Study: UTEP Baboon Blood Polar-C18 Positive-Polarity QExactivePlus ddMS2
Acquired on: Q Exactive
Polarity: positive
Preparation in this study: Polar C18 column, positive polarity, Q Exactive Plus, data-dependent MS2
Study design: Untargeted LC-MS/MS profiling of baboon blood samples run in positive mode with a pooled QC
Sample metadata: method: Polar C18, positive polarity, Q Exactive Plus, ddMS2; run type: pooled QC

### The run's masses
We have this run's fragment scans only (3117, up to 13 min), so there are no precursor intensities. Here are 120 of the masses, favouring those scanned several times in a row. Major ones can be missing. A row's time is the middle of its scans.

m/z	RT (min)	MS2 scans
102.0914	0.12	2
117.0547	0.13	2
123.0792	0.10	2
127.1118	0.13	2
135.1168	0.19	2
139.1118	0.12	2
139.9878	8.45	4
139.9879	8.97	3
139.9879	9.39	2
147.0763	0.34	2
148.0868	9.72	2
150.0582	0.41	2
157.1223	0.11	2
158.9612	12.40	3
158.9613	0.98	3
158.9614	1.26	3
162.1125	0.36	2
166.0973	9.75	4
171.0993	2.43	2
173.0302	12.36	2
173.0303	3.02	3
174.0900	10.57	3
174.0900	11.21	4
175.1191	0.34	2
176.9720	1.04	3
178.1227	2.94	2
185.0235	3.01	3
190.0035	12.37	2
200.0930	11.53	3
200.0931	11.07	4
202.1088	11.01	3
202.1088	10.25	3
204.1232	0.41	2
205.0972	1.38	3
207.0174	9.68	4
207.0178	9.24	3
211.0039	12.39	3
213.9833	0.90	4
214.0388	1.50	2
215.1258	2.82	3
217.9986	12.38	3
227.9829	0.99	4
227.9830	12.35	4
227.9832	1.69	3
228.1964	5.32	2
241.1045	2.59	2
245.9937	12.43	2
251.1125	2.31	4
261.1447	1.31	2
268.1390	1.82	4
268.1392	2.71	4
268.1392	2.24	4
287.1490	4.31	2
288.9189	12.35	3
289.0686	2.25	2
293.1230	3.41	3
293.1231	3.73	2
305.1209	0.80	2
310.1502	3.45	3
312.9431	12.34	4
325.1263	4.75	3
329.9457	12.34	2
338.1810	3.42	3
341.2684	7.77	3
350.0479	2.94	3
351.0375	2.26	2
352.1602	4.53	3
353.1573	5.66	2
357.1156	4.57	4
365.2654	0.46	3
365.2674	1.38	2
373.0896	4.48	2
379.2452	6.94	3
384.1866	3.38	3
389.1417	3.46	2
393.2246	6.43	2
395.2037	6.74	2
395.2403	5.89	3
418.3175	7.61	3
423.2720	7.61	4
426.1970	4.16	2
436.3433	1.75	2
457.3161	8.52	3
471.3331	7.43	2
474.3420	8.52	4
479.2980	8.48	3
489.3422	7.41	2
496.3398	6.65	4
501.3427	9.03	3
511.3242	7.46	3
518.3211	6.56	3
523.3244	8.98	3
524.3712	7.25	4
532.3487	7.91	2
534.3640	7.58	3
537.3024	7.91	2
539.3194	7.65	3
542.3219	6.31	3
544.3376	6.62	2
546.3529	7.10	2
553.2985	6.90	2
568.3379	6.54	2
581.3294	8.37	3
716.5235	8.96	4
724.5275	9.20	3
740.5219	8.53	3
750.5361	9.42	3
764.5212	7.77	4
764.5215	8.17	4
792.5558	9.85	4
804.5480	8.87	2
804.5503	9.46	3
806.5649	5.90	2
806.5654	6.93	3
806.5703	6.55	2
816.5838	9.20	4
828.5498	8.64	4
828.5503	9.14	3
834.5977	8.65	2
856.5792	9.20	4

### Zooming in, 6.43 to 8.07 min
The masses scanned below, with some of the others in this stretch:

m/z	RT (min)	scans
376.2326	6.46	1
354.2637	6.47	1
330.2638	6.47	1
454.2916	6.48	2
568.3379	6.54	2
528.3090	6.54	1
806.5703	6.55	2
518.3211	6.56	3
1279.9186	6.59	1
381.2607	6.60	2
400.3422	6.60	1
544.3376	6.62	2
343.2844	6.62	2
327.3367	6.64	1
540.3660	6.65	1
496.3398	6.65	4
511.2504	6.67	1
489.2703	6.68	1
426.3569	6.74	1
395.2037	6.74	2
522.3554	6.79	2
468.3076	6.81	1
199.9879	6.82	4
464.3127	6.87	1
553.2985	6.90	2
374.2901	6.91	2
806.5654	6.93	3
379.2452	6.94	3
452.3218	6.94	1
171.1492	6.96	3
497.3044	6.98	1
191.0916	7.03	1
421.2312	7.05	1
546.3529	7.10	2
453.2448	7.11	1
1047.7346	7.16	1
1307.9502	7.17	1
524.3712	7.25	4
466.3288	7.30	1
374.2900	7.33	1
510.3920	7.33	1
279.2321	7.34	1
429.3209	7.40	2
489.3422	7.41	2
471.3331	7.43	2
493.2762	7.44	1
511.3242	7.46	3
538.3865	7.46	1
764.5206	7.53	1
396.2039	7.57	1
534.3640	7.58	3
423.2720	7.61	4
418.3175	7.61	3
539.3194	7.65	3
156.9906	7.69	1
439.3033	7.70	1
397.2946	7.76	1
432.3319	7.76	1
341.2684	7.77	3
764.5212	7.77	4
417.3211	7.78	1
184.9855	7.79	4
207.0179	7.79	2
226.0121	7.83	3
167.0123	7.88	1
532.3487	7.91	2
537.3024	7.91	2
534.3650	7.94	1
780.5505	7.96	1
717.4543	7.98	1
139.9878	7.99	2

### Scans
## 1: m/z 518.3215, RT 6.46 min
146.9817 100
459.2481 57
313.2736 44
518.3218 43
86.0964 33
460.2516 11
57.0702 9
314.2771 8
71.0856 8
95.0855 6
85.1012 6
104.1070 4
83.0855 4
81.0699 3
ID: Likely the lipid LPC 16:0 (C24H50NO7P, [M+Na]+).
Annotated peaks: 518.3218 C24H50NNaO7P+ (precursor); 459.2481 C21H41NaO7P+ (loss of C3H9N); 313.2736 C19H37O3+; 146.9817 C2H5NaO4P+; 104.1070 C5H14NO+; 95.0855 C7H11+; 86.0964 C5H12N+; 85.1012 C6H13+; 71.0856 C5H11+; 57.0702 C4H9+

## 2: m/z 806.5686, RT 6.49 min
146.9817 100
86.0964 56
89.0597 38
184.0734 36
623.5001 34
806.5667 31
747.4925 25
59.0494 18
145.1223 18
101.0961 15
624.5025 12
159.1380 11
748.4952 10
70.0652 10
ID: Tentative composition C46H81NO8P+.
Annotated peaks: 806.5667 C46H81NO8P+ (precursor); 747.4925 C43H72O8P+ (loss of C3H9N); 623.5001 C34H72O7P+ (loss of C12H9NO); 184.0734 C5H15NO4P+; 159.1380 C9H19O2+; 145.1223 C8H17O2+; 101.0961 C6H13O+; 86.0964 C5H12N+; 70.0652 C4H8N+; 59.0494 C3H7O+

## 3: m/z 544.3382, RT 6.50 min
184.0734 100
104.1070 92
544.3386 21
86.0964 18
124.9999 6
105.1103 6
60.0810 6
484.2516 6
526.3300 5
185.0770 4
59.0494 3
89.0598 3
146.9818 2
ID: Tentatively the lipid LPC 20:4 (C28H50NO7P, [M+H]+).
Annotated peaks: 544.3386 C28H51NO7P+ (precursor); 526.3300 C28H49NO6P+ (loss of H2O); 184.0734 C5H15NO4P+; 124.9999 C2H6O4P+; 104.1070 C5H14NO+; 86.0964 C5H12N+; 60.0810 C3H10N+

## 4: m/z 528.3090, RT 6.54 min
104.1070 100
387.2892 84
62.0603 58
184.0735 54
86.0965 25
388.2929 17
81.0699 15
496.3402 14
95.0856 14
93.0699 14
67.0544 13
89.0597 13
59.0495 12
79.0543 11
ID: Tentative composition C27H47NO7P+.
Annotated peaks: 387.2892 C25H39O3+ (loss of C2H8NO4P); 184.0735 C5H15NO4P+; 104.1070 C5H14NO+; 95.0856 C7H11+; 93.0699 C7H9+; 86.0965 C5H12N+; 81.0699 C6H9+; 79.0543 C6H7+; 67.0544 C5H7+; 62.0603 C2H8NO+; 59.0495 C3H7O+

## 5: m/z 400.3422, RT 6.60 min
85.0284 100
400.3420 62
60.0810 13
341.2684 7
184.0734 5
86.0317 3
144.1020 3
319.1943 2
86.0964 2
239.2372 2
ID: Ion formula C23H46NO4+; adduct and structure open.
Annotated peaks: 400.3420 C23H46NO4+ (precursor); 341.2684 C20H37O4+ (loss of C3H9N); 85.0284 C4H5O2+; 60.0810 C3H10N+

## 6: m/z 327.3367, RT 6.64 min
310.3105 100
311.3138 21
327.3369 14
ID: [M+H]+ of C20H42N2O; a weak lead is N-(2-aminoethyl)octadecanamide, CCCCCCCCCCCCCCCCCC(=O)NCCN or something close to it.
Annotated peaks: 327.3369 C20H43N2O+ (precursor); 310.3105 C20H40NO+ (loss of NH3)

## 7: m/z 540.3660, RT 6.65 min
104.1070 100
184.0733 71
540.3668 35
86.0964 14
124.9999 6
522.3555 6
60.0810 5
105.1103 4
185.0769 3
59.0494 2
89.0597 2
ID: C26H55NO8P+; most likely C26H54NO8P as [M+H]+. No structure assigned.
Annotated peaks: 540.3668 C26H55NO8P+ (precursor); 522.3555 C26H53NO7P+ (loss of H2O); 184.0733 C5H15NO4P+; 124.9999 C2H6O4P+; 104.1070 C5H14NO+; 86.0964 C5H12N+; 60.0810 C3H10N+

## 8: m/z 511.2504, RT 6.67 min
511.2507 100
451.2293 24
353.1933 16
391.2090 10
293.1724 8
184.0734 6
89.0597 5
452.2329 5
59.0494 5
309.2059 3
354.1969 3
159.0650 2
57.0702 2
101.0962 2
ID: C24H40NaO10+; most likely C24H40O10 as [M+Na]+. No structure assigned. This ion alone may not settle the call.
Annotated peaks: 511.2507 C24H40NaO10+ (precursor); 451.2293 C22H36NaO8+ (loss of C2H4O2); 391.2090 C20H32NaO6+ (loss of C4H8O4); 353.1933 C17H30NaO6+ (loss of C7H10O4); 309.2059 C18H29O4+; 293.1724 C15H26NaO4+; 159.0650 C7H11O4+; 101.0962 C6H13O+; 89.0597 C4H9O2+; 59.0494 C3H7O+; 57.0702 C4H9+

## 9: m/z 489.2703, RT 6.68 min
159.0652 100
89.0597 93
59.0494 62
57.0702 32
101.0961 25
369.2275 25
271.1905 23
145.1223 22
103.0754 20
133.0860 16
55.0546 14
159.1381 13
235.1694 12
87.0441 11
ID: Elutes with scan 8, and the two masses fit one molecule, C24H40O10, as [M+Na]+ there and [M+H]+ here. The ion is then C24H41O10+.
Annotated peaks: 369.2275 C20H33O6+ (loss of C4H8O4); 271.1905 C15H27O4+; 235.1694 C15H23O2+; 159.1381 C9H19O2+; 159.0652 C7H11O4+; 145.1223 C8H17O2+; 133.0860 C6H13O3+; 103.0754 C5H11O2+; 101.0961 C6H13O+; 89.0597 C4H9O2+; 87.0441 C4H7O2+; 59.0494 C3H7O+; 57.0702 C4H9+; 55.0546 C4H7+

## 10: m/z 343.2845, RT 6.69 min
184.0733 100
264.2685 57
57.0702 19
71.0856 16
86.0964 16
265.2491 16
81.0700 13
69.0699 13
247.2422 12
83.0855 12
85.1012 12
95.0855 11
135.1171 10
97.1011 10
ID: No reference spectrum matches. No formula scored well. By mass alone: 135.1171 C10H15+, 97.1011 C7H13+, 95.0855 C7H11+, 86.0964 C5H12N+, 85.1012 C6H13+, 83.0855 C6H11+, 81.0700 C6H9+, 71.0856 C5H11+, 69.0699 C5H9+, 57.0702 C4H9+.

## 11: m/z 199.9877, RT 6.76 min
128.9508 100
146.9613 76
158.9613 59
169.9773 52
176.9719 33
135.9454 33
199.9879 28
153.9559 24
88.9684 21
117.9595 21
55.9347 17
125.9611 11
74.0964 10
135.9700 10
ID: Reads as iron adduct ion (FeC5H8N2O3+).

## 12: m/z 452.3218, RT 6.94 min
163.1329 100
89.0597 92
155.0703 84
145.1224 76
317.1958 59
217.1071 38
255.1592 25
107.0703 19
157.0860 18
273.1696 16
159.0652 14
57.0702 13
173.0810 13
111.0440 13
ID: Tentatively Bis[2-(2-butoxyethoxy)ethyl] hexandioate, CCCCOCCOCCOC(=O)CCCCC(=O)OCCOCCOCCCC (C22H42O8, [M+NH4]+).
Structure candidates for C22H42O8 [M+NH4]+, most likely first: Bis[2-(2-butoxyethoxy)ethyl] hexandioate, CCCCOCCOCCOC(=O)CCCCC(=O)OCCOCCOCCCC: 69%; other: 31%
Annotated peaks: 217.1071 C10H17O5+; 173.0810 C8H13O4+; 163.1329 C8H19O3+; 159.0652 C7H11O4+; 157.0860 C8H13O3+; 155.0703 C8H11O3+; 145.1224 C8H17O2+; 111.0440 C6H7O2+; 107.0703 C4H11O3+; 89.0597 C4H9O2+; 57.0702 C4H9+

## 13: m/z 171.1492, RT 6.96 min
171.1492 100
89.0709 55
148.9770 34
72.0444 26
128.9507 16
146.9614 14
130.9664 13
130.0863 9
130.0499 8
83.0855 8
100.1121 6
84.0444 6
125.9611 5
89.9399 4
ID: C9H19N2O+; most likely C9H18N2O as [M+H]+. No structure assigned.
Annotated peaks: 171.1492 C9H19N2O+ (precursor); 100.1121 C6H14N+ (loss of C3H5NO); 89.0709 C3H9N2O+ (loss of C6H10); 84.0444 C4H6NO+ (loss of C5H13N); 83.0855 C6H11+ (loss of C3H8N2O); 72.0444 C3H6NO+ (loss of C6H13N)

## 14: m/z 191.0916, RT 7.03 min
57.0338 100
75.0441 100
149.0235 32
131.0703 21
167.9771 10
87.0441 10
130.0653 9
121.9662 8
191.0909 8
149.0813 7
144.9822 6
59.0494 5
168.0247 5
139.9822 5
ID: C8H15O5+; most likely C8H14O5 as [M+H]+. No structure assigned.
Annotated peaks: 191.0909 C8H15O5+ (precursor); 149.0813 C6H13O4+ (loss of C2H2O); 131.0703 C6H11O3+ (loss of C2H4O2); 87.0441 C4H7O2+ (loss of C4H8O3); 75.0441 C3H7O2+ (loss of C5H8O3); 59.0494 C3H7O+ (loss of C5H8O4); 57.0338 C3H5O+ (loss of C5H10O4)

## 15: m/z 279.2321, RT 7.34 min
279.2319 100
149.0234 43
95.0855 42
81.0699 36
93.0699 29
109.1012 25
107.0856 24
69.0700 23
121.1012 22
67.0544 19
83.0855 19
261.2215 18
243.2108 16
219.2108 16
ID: Ion formula C18H31O2+; adduct and structure open. Likely class: Fatty Acyls.
Annotated peaks: 279.2319 C18H31O2+ (precursor); 261.2215 C18H29O+ (loss of H2O); 243.2108 C18H27+ (loss of 2 H2O); 219.2108 C16H27+ (loss of C2H4O2); 121.1012 C9H13+ (loss of C9H18O2); 109.1012 C8H13+ (loss of C10H18O2); 107.0856 C8H11+ (loss of C10H20O2); 95.0855 C7H11+ (loss of C11H20O2); 93.0699 C7H9+ (loss of C11H22O2); 83.0855 C6H11+ (loss of C12H20O2); 81.0699 C6H9+ (loss of C12H22O2); 69.0700 C5H9+; 67.0544 C5H7+

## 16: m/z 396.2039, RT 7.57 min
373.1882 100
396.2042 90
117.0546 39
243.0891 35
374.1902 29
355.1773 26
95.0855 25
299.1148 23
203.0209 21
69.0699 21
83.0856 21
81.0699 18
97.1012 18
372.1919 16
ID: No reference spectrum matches. No formula scored well. By mass alone: 117.0546 C5H9O3+, 97.1012 C7H13+, 95.0855 C7H11+, 83.0856 C6H11+, 81.0699 C6H9+, 69.0699 C5H9+.

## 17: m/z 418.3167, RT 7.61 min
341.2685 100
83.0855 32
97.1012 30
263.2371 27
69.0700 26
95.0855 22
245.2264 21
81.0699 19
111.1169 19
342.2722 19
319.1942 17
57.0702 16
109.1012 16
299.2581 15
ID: C22H44NO6+; most likely C22H40O6 as [M+NH4]+. No structure assigned. Likely class: Fatty Acyls. This scan alone may not settle the call.
Annotated peaks: 341.2685 C20H37O4+ (loss of C2H7NO2); 299.2581 C18H35O3+ (loss of C4H9NO3); 111.1169 C8H15+; 109.1012 C8H13+; 97.1012 C7H13+; 95.0855 C7H11+; 83.0855 C6H11+; 81.0699 C6H9+; 69.0700 C5H9+; 57.0702 C4H9+

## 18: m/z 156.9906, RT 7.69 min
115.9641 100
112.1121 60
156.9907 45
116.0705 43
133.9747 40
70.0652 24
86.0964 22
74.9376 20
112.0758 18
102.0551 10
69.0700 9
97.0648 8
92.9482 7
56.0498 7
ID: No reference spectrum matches. No formula scored well.

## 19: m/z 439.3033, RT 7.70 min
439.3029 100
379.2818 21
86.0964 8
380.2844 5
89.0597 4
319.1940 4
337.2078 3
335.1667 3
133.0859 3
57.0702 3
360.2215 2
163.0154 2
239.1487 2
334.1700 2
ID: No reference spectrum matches. No formula scored well. Neutral losses: C2H4O2 to 379.2818. By mass alone: 133.0859 C6H13O3+, 89.0597 C4H9O2+, 86.0964 C5H12N+, 57.0702 C4H9+. Commonly read as 89.0597 (polyethylene glycol unit), though other structures fit.

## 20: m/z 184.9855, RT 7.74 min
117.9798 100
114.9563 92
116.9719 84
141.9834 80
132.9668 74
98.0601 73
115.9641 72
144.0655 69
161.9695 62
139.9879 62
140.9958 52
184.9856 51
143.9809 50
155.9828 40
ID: Reads as inorganic or metal-containing ion.

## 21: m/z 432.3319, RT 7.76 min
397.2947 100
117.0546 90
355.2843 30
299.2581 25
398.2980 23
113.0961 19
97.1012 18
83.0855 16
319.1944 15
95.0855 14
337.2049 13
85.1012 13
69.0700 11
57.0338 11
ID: Tentative composition C23H46NO6+.
Annotated peaks: 397.2947 C23H41O5+ (loss of H2O + NH3); 355.2843 C21H39O4+ (loss of C2H7NO2); 299.2581 C18H35O3+ (loss of C5H11NO3); 117.0546 C5H9O3+; 113.0961 C7H13O+; 97.1012 C7H13+; 95.0855 C7H11+; 85.1012 C6H13+; 83.0855 C6H11+; 69.0700 C5H9+; 57.0338 C3H5O+

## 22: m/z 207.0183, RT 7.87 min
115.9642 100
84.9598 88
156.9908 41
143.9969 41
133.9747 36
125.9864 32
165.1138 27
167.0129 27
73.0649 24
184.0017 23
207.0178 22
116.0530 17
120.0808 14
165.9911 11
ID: Reads as inorganic or metal-containing ion. This scan alone may not settle the call.

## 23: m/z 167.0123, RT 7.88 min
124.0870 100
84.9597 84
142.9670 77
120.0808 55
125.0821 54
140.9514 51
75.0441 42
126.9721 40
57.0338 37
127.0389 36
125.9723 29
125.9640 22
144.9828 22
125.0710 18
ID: Reads as inorganic or metal-containing ion.

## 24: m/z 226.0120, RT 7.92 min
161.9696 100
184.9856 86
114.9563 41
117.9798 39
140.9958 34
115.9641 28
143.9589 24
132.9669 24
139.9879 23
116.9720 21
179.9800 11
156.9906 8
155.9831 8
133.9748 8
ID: Reads as inorganic or metal-containing ion.

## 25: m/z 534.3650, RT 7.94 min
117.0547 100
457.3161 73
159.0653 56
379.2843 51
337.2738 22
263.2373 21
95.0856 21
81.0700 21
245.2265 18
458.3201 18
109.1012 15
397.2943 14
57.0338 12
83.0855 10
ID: C27H52NO9+; most likely C27H48O9 as [M+NH4]+. No structure assigned. This ion alone may not settle the call.
Annotated peaks: 457.3161 C25H45O7+ (loss of C2H7NO2); 397.2943 C23H41O5+ (loss of C4H11NO4); 337.2738 C21H37O3+ (loss of C6H15NO6); 263.2373 C18H31O+; 245.2265 C18H29+; 159.0653 C7H11O4+; 117.0547 C5H9O3+; 109.1012 C8H13+; 95.0856 C7H11+; 83.0855 C6H11+; 81.0700 C6H9+; 57.0338 C3H5O+

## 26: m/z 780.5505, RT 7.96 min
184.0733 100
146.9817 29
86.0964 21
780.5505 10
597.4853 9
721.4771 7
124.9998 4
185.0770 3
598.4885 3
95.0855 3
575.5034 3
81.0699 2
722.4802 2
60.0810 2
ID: Likely the lipid PC 36:5 (C44H78NO8P, [M+H]+).
Annotated peaks: 780.5505 C44H79NO8P+ (precursor); 721.4771 C41H70O8P+ (loss of C3H9N); 184.0733 C5H15NO4P+; 124.9998 C2H6O4P+; 86.0964 C5H12N+

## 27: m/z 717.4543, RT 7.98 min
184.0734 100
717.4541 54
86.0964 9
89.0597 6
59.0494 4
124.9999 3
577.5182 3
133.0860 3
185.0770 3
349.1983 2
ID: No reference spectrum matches. No formula scored well. By mass alone: 89.0597 C4H9O2+, 86.0964 C5H12N+.

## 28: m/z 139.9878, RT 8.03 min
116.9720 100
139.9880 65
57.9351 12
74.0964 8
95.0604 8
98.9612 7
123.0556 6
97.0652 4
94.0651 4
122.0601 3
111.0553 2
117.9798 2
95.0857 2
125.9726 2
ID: Reads as inorganic or metal-containing ion. This scan alone may not settle the call.

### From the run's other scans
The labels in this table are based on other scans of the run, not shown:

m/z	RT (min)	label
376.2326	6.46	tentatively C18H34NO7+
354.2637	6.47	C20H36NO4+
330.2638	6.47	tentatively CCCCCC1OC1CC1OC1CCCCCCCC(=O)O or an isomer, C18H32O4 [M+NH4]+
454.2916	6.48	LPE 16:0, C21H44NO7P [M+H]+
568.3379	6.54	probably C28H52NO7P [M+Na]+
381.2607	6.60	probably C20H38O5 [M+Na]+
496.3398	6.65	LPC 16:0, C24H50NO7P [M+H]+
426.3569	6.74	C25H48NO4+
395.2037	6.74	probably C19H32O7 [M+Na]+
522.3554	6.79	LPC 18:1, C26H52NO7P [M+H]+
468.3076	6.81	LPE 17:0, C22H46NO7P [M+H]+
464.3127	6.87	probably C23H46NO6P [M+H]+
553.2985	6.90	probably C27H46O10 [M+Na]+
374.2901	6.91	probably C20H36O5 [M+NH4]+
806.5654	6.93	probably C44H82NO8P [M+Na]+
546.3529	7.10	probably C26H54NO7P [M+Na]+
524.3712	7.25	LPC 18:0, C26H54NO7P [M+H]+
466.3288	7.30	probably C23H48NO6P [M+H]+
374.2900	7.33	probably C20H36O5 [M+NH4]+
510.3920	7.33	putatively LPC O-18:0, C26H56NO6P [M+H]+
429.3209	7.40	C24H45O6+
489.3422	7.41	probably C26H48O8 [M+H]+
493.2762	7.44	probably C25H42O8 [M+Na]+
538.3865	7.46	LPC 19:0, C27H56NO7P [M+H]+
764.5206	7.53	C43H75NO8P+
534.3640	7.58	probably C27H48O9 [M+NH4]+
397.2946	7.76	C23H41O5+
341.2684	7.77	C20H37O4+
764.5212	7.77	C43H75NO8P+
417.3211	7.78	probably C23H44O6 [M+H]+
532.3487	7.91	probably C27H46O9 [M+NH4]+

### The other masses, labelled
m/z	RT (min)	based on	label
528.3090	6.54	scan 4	tentatively C27H47NO7P+
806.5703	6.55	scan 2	tentatively C46H81NO8P+
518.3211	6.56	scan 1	likely LPC 16:0, C24H50NO7P [M+Na]+
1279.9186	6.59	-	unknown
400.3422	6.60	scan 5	C23H46NO4+
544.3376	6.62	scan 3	tentatively LPC 20:4, C28H50NO7P [M+H]+
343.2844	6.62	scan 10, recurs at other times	unknown (perhaps background, or a peak's tail)
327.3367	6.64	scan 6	tentatively N-(2-aminoethyl)octadecanamide or an isomer, C20H42N2O [M+H]+, usually a lab contaminant
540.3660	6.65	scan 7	probably C26H54NO8P [M+H]+
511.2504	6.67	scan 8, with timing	probably [M+Na]+ of the molecule that gives 489.2703 (C24H40O10)
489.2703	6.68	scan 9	probably C24H40O10 [M+H]+
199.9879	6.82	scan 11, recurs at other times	probably an iron adduct ion (perhaps background, or a peak's tail)
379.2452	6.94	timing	probably [M+Na]+ of the molecule that gives 374.2901 (C20H36O5)
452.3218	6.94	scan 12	tentatively Bis[2-(2-butoxyethoxy)ethyl] hexandioate, C22H42O8 [M+NH4]+, usually a lab contaminant
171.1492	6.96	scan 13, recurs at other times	probably C9H18N2O [M+H]+ (perhaps background, or a peak's tail)
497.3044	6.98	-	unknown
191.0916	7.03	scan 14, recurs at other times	probably C8H14O5 [M+H]+ (perhaps background, or a peak's tail)
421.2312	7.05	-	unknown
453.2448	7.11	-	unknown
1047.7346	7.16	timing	probably [2M+H]+ of the molecule that gives 546.3529 (C26H54NO7P)
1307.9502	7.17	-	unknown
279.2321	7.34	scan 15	C18H31O2+
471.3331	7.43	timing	probably [M+H-H2O]+ of the molecule that gives 489.3422 (C26H48O8)
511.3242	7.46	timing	probably [M+Na]+ of the molecule that gives 489.3422 (C26H48O8)
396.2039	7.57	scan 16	unknown
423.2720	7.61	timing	probably [M+Na]+ of the molecule that gives 418.3175 (C22H40O6)
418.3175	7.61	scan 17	probably C22H40O6 [M+NH4]+
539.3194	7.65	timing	probably [M+Na]+ of the molecule that gives 534.3640 (C27H48O9)
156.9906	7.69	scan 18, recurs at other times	unknown (perhaps background, or a peak's tail)
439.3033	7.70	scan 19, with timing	probably [M+Na]+ of the molecule that gives 417.3211 (C23H44O6)
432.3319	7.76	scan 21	tentatively C23H46NO6+
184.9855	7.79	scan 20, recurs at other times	probably an inorganic or metal-containing ion (perhaps background, or a peak's tail)
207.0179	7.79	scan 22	probably an inorganic or metal-containing ion
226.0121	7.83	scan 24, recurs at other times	probably an inorganic or metal-containing ion (perhaps background, or a peak's tail)
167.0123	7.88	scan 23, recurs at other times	probably an inorganic or metal-containing ion (perhaps background, or a peak's tail)
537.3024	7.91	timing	probably [M+Na]+ of the molecule that gives 532.3487 (C27H46O9)
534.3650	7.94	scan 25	probably C27H48O9 [M+NH4]+
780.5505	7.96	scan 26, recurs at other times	likely PC 36:5, C44H78NO8P [M+H]+ (perhaps background, or a peak's tail)
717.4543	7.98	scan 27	unknown
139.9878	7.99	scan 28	probably an inorganic or metal-containing ion

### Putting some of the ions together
- At 6.68 min, 2 masses probably come from one molecule, C24H40O10: 489.2703 [M+H]+ and 511.2504 [M+Na]+.
- At 6.91 min, 2 masses probably come from one molecule, C20H36O5: 374.2901 [M+NH4]+ and 379.2452 [M+Na]+.
- At 7.10 min, 2 masses probably come from one molecule, C26H54NO7P: 546.3529 [M+Na]+ and 1047.7346 [2M+H]+.
- At 7.41 min, 3 masses probably come from one molecule, C26H48O8: 489.3422 [M+H]+, 511.3242 [M+Na]+ and 471.3331 [M+H-H2O]+.
- At 7.58 min, 2 masses probably come from one molecule, C27H48O9: 534.3640 [M+NH4]+ and 539.3194 [M+Na]+.
- At 7.61 min, 2 masses probably come from one molecule, C22H40O6: 418.3175 [M+NH4]+ and 423.2720 [M+Na]+.
- At 7.78 min, 2 masses probably come from one molecule, C23H44O6: 417.3211 [M+H]+ and 439.3033 [M+Na]+.
- At 7.91 min, 2 masses probably come from one molecule, C27H46O9: 532.3487 [M+NH4]+ and 537.3024 [M+Na]+.